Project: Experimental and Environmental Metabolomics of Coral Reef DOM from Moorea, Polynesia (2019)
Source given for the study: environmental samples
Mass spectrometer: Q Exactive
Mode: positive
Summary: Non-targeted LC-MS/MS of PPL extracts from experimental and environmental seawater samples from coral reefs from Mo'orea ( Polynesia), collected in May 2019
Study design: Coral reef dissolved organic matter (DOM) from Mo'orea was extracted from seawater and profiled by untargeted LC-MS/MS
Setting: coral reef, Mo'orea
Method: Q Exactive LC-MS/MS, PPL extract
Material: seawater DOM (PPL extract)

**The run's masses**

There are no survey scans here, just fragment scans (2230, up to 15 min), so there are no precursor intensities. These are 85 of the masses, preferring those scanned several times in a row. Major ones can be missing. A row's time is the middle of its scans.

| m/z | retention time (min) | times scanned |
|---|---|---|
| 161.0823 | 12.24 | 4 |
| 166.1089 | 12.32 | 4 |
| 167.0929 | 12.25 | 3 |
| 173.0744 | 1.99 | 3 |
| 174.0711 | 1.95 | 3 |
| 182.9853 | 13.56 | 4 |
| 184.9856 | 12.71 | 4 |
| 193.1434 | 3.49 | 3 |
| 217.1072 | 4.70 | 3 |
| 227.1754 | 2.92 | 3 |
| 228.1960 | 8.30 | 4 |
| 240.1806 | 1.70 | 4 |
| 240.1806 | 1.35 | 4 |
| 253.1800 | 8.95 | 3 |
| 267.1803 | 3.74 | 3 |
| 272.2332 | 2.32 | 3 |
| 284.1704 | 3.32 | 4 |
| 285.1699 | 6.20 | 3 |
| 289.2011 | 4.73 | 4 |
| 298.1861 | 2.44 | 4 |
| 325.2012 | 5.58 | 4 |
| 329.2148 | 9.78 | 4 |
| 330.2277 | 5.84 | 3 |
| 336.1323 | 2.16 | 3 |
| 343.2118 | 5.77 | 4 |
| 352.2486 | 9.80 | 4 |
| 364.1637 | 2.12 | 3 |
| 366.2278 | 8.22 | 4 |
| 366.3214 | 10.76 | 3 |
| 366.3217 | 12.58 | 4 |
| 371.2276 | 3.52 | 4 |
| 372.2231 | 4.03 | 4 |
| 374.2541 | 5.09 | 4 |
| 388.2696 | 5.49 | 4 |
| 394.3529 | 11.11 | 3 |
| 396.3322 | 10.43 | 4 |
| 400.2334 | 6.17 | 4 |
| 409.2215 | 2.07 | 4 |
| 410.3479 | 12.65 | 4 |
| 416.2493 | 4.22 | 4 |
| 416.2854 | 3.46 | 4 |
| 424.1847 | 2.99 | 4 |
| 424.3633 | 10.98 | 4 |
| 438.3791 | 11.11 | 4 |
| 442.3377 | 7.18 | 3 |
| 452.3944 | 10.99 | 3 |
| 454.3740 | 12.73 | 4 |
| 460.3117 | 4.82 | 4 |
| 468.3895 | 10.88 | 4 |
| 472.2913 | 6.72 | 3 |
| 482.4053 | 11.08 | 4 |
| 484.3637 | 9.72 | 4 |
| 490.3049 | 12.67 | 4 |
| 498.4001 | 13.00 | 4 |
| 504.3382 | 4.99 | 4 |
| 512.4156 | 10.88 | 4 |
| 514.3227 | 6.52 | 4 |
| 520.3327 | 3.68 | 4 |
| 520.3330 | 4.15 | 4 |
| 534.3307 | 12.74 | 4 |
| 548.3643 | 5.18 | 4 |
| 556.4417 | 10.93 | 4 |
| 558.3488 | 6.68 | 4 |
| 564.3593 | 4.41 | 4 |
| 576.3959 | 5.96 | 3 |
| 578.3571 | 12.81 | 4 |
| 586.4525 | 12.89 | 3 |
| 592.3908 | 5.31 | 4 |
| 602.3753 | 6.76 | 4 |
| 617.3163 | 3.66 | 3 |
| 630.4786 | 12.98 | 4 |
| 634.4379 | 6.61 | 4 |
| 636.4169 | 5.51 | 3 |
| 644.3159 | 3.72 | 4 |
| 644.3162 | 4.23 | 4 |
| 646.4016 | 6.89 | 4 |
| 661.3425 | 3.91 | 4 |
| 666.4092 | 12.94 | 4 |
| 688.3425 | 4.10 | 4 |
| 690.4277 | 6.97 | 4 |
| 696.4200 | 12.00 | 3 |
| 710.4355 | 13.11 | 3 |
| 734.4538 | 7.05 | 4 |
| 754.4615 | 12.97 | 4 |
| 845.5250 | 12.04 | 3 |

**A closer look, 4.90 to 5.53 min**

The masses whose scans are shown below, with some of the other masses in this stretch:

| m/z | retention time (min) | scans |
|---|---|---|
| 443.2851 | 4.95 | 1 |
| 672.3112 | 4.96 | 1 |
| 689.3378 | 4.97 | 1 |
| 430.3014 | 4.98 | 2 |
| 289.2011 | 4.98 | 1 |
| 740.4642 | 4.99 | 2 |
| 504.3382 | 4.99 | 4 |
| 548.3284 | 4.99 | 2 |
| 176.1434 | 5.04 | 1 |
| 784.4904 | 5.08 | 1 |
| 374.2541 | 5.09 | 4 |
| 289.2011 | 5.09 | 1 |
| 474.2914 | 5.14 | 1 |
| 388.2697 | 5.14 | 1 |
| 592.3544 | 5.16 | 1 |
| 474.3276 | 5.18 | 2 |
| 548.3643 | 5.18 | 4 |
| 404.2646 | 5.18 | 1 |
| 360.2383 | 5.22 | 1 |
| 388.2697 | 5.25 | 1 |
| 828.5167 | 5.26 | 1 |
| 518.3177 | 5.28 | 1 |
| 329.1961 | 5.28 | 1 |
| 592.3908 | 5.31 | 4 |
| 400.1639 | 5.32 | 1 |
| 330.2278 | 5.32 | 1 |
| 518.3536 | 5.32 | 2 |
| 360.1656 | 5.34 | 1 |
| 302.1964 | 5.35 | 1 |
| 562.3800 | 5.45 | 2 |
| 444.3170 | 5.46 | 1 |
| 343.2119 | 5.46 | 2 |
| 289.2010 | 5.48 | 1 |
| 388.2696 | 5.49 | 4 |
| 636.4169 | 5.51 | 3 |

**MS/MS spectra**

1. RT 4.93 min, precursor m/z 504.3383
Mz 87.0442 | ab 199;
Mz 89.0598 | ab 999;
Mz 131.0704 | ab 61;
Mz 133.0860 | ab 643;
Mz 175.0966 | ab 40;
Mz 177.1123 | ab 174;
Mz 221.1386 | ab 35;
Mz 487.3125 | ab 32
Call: Tentatively OCCOCCOCCOCCOCCCCOCCOCCOCCOCCOCCO or a related isomer (C22H46O11, [M+NH4]+). Estimated probability 0.52. Class: Organooxygen compounds.
Assigned peaks: 87.0442 C4H7O2+; 89.0598 C4H9O2+; 131.0704 C6H11O3+; 175.0966 C8H15O4+; 177.1123 C8H17O4+

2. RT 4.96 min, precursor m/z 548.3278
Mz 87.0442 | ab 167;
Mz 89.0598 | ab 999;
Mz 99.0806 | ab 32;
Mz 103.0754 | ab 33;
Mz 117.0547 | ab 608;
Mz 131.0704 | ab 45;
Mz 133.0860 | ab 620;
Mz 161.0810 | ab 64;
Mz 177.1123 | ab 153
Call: Likely COC(=O)COCCOCCOCCOCCOCCOCCOCCOCCOCCOCCO (C23H46O13, [M+NH4]+). Estimated probability 0.72. Class: Carboxylic acids and derivatives.
Structure candidates for C23H46O13 [M+NH4]+, most likely first: COC(=O)COCCOCCOCCOCCOCCOCCOCCOCCOCCOCCO, p=0.72; O=C(O)CCOCCOCCOCCOCCOCCOCCOCCOCCOCCOCCO, p=0.04; other, p=0.24
Assigned peaks: 87.0442 C4H7O2+; 89.0598 C4H9O2+ (*CCOCCO); 117.0547 C5H9O3+; 131.0704 C6H11O3+; 161.0810 C7H13O4+; 177.1123 C8H17O4+ (*CCOCCOCCOCCO)

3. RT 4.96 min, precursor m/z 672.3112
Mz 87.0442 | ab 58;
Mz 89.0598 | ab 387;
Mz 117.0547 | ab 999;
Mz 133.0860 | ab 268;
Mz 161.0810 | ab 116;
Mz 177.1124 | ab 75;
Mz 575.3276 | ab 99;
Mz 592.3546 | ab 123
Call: Losses from the precursor: SO3 to 592.3546. By mass alone: 161.0810 C7H13O4+, 117.0547 C5H9O3+, 89.0598 C4H9O2+, 87.0442 C4H7O2+. Formula candidates: C25H54NO17S+ 0.09.

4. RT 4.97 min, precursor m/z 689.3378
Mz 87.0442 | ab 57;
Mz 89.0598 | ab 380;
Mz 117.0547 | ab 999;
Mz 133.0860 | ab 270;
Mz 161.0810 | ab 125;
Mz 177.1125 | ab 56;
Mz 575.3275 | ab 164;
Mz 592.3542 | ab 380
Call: By mass alone: 161.0810 C7H13O4+, 117.0547 C5H9O3+, 89.0598 C4H9O2+, 87.0442 C4H7O2+. Formula candidates: C37H55O8P2+ 0.11.

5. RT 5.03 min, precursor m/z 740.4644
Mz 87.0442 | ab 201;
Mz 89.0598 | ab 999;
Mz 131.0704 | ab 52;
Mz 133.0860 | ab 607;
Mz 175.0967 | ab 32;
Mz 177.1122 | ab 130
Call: Likely HO-PEG16-OH, OCCOCCOCCOCCOCCOCCOCCOCCOCCOCCOCCOCCOCCOCCOCCOCCO (C32H66O17, [M+NH4]+). Estimated probability 0.84. Class: Organooxygen compounds.
Structure candidates for C32H66O17 [M+NH4]+, most likely first: HO-PEG16-OH, OCCOCCOCCOCCOCCOCCOCCOCCOCCOCCOCCOCCOCCOCCOCCOCCO, p=0.84; other, p=0.16
Assigned peaks: 87.0442 C4H7O2+; 89.0598 C4H9O2+ (*CCOCCO); 131.0704 C6H11O3+; 177.1122 C8H17O4+ (*CCOCCOCCOCCO)

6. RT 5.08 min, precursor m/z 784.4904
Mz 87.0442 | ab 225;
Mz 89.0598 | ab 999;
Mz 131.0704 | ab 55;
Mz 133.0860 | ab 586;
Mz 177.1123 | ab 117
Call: Likely HO-PEG17-OH, OCCOCCOCCOCCOCCOCCOCCOCCOCCOCCOCCOCCOCCOCCOCCOCCOCCO (C34H70O18, [M+NH4]+). Estimated probability 0.87. Class: Organooxygen compounds.
Structure candidates for C34H70O18 [M+NH4]+, most likely first: HO-PEG17-OH, OCCOCCOCCOCCOCCOCCOCCOCCOCCOCCOCCOCCOCCOCCOCCOCCOCCO, p=0.87; other, p=0.13
Assigned peaks: 87.0442 C4H7O2+; 89.0598 C4H9O2+ (*CCOCCO); 131.0704 C6H11O3+; 177.1123 C8H17O4+ (*CCOCCOCCOCCO)

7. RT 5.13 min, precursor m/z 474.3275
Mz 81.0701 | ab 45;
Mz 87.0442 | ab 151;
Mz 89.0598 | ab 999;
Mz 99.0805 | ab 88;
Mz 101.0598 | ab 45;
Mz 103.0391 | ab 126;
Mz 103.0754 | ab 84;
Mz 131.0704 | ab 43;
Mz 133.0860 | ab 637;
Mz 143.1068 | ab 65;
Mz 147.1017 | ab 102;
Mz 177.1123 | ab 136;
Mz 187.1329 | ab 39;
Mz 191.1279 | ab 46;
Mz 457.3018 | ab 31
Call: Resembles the [M+NH4]+ spectrum of undecaethylene glycol (OCCOCCOCCOCCOCCOCCOCCOCCOCCOCCOCCO, m/z 520.3328); the precursor differs by -CH2O2. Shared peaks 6, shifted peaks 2. Formula C21H44O10, [M+NH4]+. The scaffold is a hypothesis.
Assigned peaks: 87.0442 C4H7O2+; 89.0598 C4H9O2+; 131.0704 C6H11O3+; 177.1123 C8H17O4+; 457.3018 C21H45O10+ loss of NH3

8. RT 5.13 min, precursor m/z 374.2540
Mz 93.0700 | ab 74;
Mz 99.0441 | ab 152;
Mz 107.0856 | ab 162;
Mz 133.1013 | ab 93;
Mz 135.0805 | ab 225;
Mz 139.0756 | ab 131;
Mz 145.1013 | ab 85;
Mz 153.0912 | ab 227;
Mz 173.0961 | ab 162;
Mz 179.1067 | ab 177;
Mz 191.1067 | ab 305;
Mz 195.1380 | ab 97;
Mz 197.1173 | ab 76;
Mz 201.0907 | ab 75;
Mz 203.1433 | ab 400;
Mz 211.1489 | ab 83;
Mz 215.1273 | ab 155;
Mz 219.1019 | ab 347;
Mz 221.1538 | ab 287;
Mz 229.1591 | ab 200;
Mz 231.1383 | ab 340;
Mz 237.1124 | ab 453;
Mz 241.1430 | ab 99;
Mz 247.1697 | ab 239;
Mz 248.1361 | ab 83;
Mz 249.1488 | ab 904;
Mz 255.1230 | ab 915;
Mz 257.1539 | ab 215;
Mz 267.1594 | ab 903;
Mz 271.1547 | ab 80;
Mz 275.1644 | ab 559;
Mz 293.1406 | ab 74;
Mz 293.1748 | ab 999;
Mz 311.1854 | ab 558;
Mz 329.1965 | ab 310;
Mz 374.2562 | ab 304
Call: Reads as calcium adduct ion (CaC14H39N4O3Na+). Estimated probability 0.64.

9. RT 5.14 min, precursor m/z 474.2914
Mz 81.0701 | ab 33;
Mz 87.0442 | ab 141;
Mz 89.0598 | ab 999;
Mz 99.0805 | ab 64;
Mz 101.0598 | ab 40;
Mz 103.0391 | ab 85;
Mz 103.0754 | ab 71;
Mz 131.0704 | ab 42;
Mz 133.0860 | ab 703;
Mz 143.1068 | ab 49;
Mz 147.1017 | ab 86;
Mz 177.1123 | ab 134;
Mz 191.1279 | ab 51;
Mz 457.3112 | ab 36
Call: C20H44NO11+; most likely C20H40O11 as [M+NH4]+. No structure assigned. Estimated probability 0.87.
Structure candidates for C20H40O11 [M+NH4]+, most likely first: O=C(O)CCCOCCOCCOCCOCCOCCOCCOCCOCCO (in silico), p=0.07; COC(=O)CCOCCOCCOCCOCCOCCOCCOCCOCCO, p=0.06; other, p=0.87
Assigned peaks: 87.0442 C4H7O2+; 89.0598 C4H9O2+; 99.0805 C6H11O+; 101.0598 C5H9O2+; 103.0391 C4H7O3+; 103.0754 C5H11O2+; 131.0704 C6H11O3+; 143.1068 C8H15O2+; 147.1017 C7H15O3+; 177.1123 C8H17O4+; 191.1279 C9H19O4+

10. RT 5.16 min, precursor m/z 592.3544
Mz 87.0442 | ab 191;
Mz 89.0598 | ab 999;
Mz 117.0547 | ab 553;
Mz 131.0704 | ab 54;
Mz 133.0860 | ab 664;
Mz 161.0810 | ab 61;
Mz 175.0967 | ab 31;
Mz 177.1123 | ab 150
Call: Likely COC(=O)COCCOCCOCCOCCOCCOCCOCCOCCOCCOCCOCCO (C25H50O14, [M+NH4]+). Estimated probability 0.73. Class: Carboxylic acids and derivatives.
Structure candidates for C25H50O14 [M+NH4]+, most likely first: COC(=O)COCCOCCOCCOCCOCCOCCOCCOCCOCCOCCOCCO, p=0.73; other, p=0.27
Assigned peaks: 87.0442 C4H7O2+; 89.0598 C4H9O2+ (*CCOCCO); 117.0547 C5H9O3+; 131.0704 C6H11O3+; 161.0810 C7H13O4+; 177.1123 C8H17O4+ (*CCOCCOCCOCCO)

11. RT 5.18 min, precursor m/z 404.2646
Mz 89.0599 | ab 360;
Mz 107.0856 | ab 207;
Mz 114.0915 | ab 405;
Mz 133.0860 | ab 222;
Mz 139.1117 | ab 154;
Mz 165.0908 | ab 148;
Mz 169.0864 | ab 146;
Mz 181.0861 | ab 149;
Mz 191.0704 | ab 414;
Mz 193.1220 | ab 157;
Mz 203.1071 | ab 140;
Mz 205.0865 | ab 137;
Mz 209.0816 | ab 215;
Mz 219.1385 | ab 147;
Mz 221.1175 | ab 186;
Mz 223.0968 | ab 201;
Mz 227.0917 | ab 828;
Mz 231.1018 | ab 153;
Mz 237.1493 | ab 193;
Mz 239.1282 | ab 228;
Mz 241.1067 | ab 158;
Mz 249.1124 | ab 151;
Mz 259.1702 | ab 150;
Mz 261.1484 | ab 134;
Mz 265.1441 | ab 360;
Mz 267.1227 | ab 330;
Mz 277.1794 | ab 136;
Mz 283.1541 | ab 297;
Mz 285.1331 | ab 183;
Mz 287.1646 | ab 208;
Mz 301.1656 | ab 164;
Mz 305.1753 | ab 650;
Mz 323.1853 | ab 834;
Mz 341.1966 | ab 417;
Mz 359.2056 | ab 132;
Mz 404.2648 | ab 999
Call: Losses from the precursor: C2H7N to 359.2056. By mass alone: 169.0864 C9H13O3+, 139.1117 C9H15O+, 114.0915 C6H12NO+, 107.0856 C8H11+, 89.0599 C4H9O2+. Formula candidates: C20H38NO7+ 0.34.

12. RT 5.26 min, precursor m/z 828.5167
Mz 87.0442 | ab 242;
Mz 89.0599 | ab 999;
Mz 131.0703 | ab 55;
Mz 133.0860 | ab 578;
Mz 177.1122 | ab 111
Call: Likely OCCOCCOCCOCCOCCOCCOCCOCCOCCOCCOCCOCCOCCOCCOCCOCCOCCOCCO (C36H74O19, [M+NH4]+). Estimated probability 0.70. Class: Organooxygen compounds.
Structure candidates for C36H74O19 [M+NH4]+, most likely first: OCCOCCOCCOCCOCCOCCOCCOCCOCCOCCOCCOCCOCCOCCOCCOCCOCCOCCO, p=0.70; other, p=0.30
Assigned peaks: 87.0442 C4H7O2+; 89.0599 C4H9O2+ (*CCOCCO); 131.0703 C6H11O3+; 177.1122 C8H17O4+ (*CCOCCOCCOCCO)

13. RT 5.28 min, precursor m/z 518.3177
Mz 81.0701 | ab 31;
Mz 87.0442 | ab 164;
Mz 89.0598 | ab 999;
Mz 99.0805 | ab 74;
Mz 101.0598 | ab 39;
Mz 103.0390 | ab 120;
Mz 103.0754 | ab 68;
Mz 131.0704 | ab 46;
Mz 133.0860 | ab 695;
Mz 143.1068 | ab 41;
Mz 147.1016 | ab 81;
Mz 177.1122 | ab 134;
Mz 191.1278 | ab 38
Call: C22H48NO12+; most likely C22H44O12 as [M+NH4]+. No structure assigned. Estimated probability 0.83.
Structure candidates, most likely first: COC(=O)CCOCCOCCOCCOCCOCCOCCOCCOCCOCCO as [M+NH4]+, p=0.23; NOCCOCCOCCOCCOCCOCCOCCOCCOCCOCCOCCO as [M+H]+, p=0.22; other, p=0.55
Assigned peaks: 87.0442 C4H7O2+; 89.0598 C4H9O2+; 99.0805 C6H11O+; 103.0390 C4H7O3+; 103.0754 C5H11O2+; 131.0704 C6H11O3+; 143.1068 C8H15O2+; 147.1016 C7H15O3+; 177.1122 C8H17O4+

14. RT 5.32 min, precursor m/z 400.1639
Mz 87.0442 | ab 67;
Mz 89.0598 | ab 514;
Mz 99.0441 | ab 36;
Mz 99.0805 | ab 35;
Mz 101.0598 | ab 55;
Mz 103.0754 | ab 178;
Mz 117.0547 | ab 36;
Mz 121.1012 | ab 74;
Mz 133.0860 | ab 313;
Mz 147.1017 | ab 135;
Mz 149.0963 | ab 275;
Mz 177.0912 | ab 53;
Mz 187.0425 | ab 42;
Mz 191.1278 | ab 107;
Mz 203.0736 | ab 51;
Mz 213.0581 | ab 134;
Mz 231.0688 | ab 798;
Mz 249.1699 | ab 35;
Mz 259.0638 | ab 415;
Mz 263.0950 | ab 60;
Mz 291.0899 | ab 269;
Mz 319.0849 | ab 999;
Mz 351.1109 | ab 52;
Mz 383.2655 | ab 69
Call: By mass alone: 149.0963 C10H13O+, 147.1017 C7H15O3+, 121.1012 C9H13+, 103.0754 C5H11O2+, 101.0598 C5H9O2+, 89.0598 C4H9O2+, 87.0442 C4H7O2+.

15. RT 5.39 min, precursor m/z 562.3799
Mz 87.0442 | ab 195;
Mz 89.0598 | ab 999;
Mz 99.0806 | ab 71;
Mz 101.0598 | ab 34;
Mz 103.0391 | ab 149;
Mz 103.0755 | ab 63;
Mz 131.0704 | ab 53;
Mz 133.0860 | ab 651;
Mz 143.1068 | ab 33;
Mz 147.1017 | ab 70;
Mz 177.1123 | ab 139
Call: C25H56NO12+; most likely C25H52O12 as [M+NH4]+. No structure assigned. Estimated probability 0.97. Class: Organooxygen compounds.
Structure candidates for C25H52O12 [M+NH4]+, most likely first: CC(C)OCCOCCOCCOCCOCCOCCOCCOCCOCCOCCOCCO, p=0.06; CCOCCOCCOCCOCCOCCOCCOCCOCCOCCOCCOCCOC, p=0.05; CC(COCCOCCOCCOCCOCCO)OCC(C)OCC(C)OCCOCCOCCO (in silico), p=0.04; other, p=0.85
Assigned peaks: 87.0442 C4H7O2+; 89.0598 C4H9O2+; 99.0806 C6H11O+; 103.0391 C4H7O3+; 103.0755 C5H11O2+; 131.0704 C6H11O3+; 147.1017 C7H15O3+; 177.1123 C8H17O4+

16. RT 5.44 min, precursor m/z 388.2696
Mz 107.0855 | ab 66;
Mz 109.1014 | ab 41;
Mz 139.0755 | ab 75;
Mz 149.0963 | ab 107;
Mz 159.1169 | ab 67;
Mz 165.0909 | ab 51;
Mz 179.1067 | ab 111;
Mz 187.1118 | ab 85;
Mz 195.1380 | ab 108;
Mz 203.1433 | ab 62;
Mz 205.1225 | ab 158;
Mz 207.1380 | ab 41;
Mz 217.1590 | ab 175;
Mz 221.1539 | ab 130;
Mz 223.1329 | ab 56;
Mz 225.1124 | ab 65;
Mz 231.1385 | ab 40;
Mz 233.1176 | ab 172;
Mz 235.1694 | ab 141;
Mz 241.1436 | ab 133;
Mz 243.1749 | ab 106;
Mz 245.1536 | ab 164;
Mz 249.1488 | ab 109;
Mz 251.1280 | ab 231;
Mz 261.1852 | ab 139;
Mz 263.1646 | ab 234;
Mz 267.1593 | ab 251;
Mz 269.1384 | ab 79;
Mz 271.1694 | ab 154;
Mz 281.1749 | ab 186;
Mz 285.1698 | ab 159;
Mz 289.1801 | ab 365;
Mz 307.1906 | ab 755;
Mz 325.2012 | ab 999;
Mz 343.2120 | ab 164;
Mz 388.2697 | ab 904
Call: Tentative composition C20H38NO6+. Estimated probability 0.52.
Assigned peaks: 107.0855 C8H11+; 109.1014 C8H13+; 139.0755 C8H11O2+; 149.0963 C10H13O+; 159.1169 C12H15+; 165.0909 C10H13O2+; 179.1067 C11H15O2+; 187.1118 C13H15O+; 195.1380 C12H19O2+ loss of C8H19NO4; 203.1433 C14H19O+; 205.1225 C13H17O2+; 207.1380 C13H19O2+; 241.1436 C13H21O4+ loss of C7H17NO2; 243.1749 C17H23O+; 261.1852 C17H25O2+; 271.1694 C18H23O2+; 285.1698 C15H25O5+ loss of C5H13NO; 289.1801 C18H25O3+; 307.1906 C18H27O4+; 325.2012 C18H29O5+; 343.2120 C18H31O6+ loss of C2H7N; 388.2697 C20H38NO6+ (precursor)

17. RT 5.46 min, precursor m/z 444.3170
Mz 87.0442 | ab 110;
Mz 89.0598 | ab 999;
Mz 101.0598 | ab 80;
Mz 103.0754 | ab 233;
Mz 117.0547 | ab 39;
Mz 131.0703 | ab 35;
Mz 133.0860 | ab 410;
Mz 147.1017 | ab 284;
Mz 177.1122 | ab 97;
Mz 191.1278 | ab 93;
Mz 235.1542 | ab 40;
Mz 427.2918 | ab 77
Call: C20H46NO9+; most likely C20H42O9 as [M+NH4]+. No structure assigned. Estimated probability 0.93. Class: Organooxygen compounds.
Assigned peaks: 87.0442 C4H7O2+; 89.0598 C4H9O2+; 101.0598 C5H9O2+; 103.0754 C5H11O2+; 147.1017 C7H15O3+; 177.1122 C8H17O4+; 191.1278 C9H19O4+; 235.1542 C11H23O5+; 427.2918 C20H43O9+ loss of NH3

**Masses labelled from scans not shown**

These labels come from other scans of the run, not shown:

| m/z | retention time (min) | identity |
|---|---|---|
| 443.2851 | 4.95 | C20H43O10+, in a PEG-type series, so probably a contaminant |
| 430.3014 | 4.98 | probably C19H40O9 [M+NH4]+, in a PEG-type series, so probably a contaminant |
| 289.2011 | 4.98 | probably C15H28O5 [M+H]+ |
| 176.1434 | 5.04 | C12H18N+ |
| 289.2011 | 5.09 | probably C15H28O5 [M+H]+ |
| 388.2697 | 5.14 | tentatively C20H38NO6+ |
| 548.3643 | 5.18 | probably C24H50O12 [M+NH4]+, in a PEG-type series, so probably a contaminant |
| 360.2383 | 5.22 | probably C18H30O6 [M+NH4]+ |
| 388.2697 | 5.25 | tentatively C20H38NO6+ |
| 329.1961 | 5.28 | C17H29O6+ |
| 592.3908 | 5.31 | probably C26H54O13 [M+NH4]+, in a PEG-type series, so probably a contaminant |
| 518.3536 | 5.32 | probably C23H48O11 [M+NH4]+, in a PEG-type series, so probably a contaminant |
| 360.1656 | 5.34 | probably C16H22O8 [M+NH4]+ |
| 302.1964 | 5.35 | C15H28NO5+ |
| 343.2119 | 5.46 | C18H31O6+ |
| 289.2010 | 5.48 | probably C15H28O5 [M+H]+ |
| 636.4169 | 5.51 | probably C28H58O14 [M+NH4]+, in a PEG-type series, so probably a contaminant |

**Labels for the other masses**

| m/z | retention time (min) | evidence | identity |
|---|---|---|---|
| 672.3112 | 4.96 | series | likely an ethoxylated polymer, one of a series with steps of C2H4O |
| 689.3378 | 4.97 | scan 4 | unknown |
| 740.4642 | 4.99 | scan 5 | likely HO-PEG16-OH, C32H66O17 [M+NH4]+, usually a lab contaminant |
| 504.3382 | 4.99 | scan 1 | tentatively OCCOCCOCCOCCOCCCCOCCOCCOCCOCCOCCO or an isomer, C22H46O11 [M+NH4]+, usually a lab contaminant |
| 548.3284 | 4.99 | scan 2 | likely COC(=O)COCCOCCOCCOCCOCCOCCOCCOCCOCCOCCO, C23H46O13 [M+NH4]+, usually a lab contaminant |
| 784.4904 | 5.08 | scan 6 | likely HO-PEG17-OH, C34H70O18 [M+NH4]+, usually a lab contaminant |
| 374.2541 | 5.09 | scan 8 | probably a calcium adduct ion |
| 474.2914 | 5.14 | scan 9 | probably C20H40O11 [M+NH4]+ |
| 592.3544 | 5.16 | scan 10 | likely COC(=O)COCCOCCOCCOCCOCCOCCOCCOCCOCCOCCOCCO, C25H50O14 [M+NH4]+, usually a lab contaminant |
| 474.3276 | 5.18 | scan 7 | probably C21H44O10 [M+NH4]+, in a PEG-type series, so probably a contaminant |
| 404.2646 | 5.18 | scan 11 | unknown |
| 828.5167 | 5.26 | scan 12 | likely OCCOCCOCCOCCOCCOCCOCCOCCOCCOCCOCCOCCOCCOCCOCCOCCOCCOCCO, C36H74O19 [M+NH4]+, usually a lab contaminant |
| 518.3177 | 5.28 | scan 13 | probably C22H44O12 [M+NH4]+ |
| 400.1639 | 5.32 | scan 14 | unknown |
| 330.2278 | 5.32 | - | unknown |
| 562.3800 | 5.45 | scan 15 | probably C25H52O12 [M+NH4]+, in a PEG-type series, so probably a contaminant |
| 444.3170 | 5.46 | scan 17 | probably C20H42O9 [M+NH4]+, in a PEG-type series, so probably a contaminant |
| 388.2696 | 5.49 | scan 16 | tentatively C20H38NO6+ |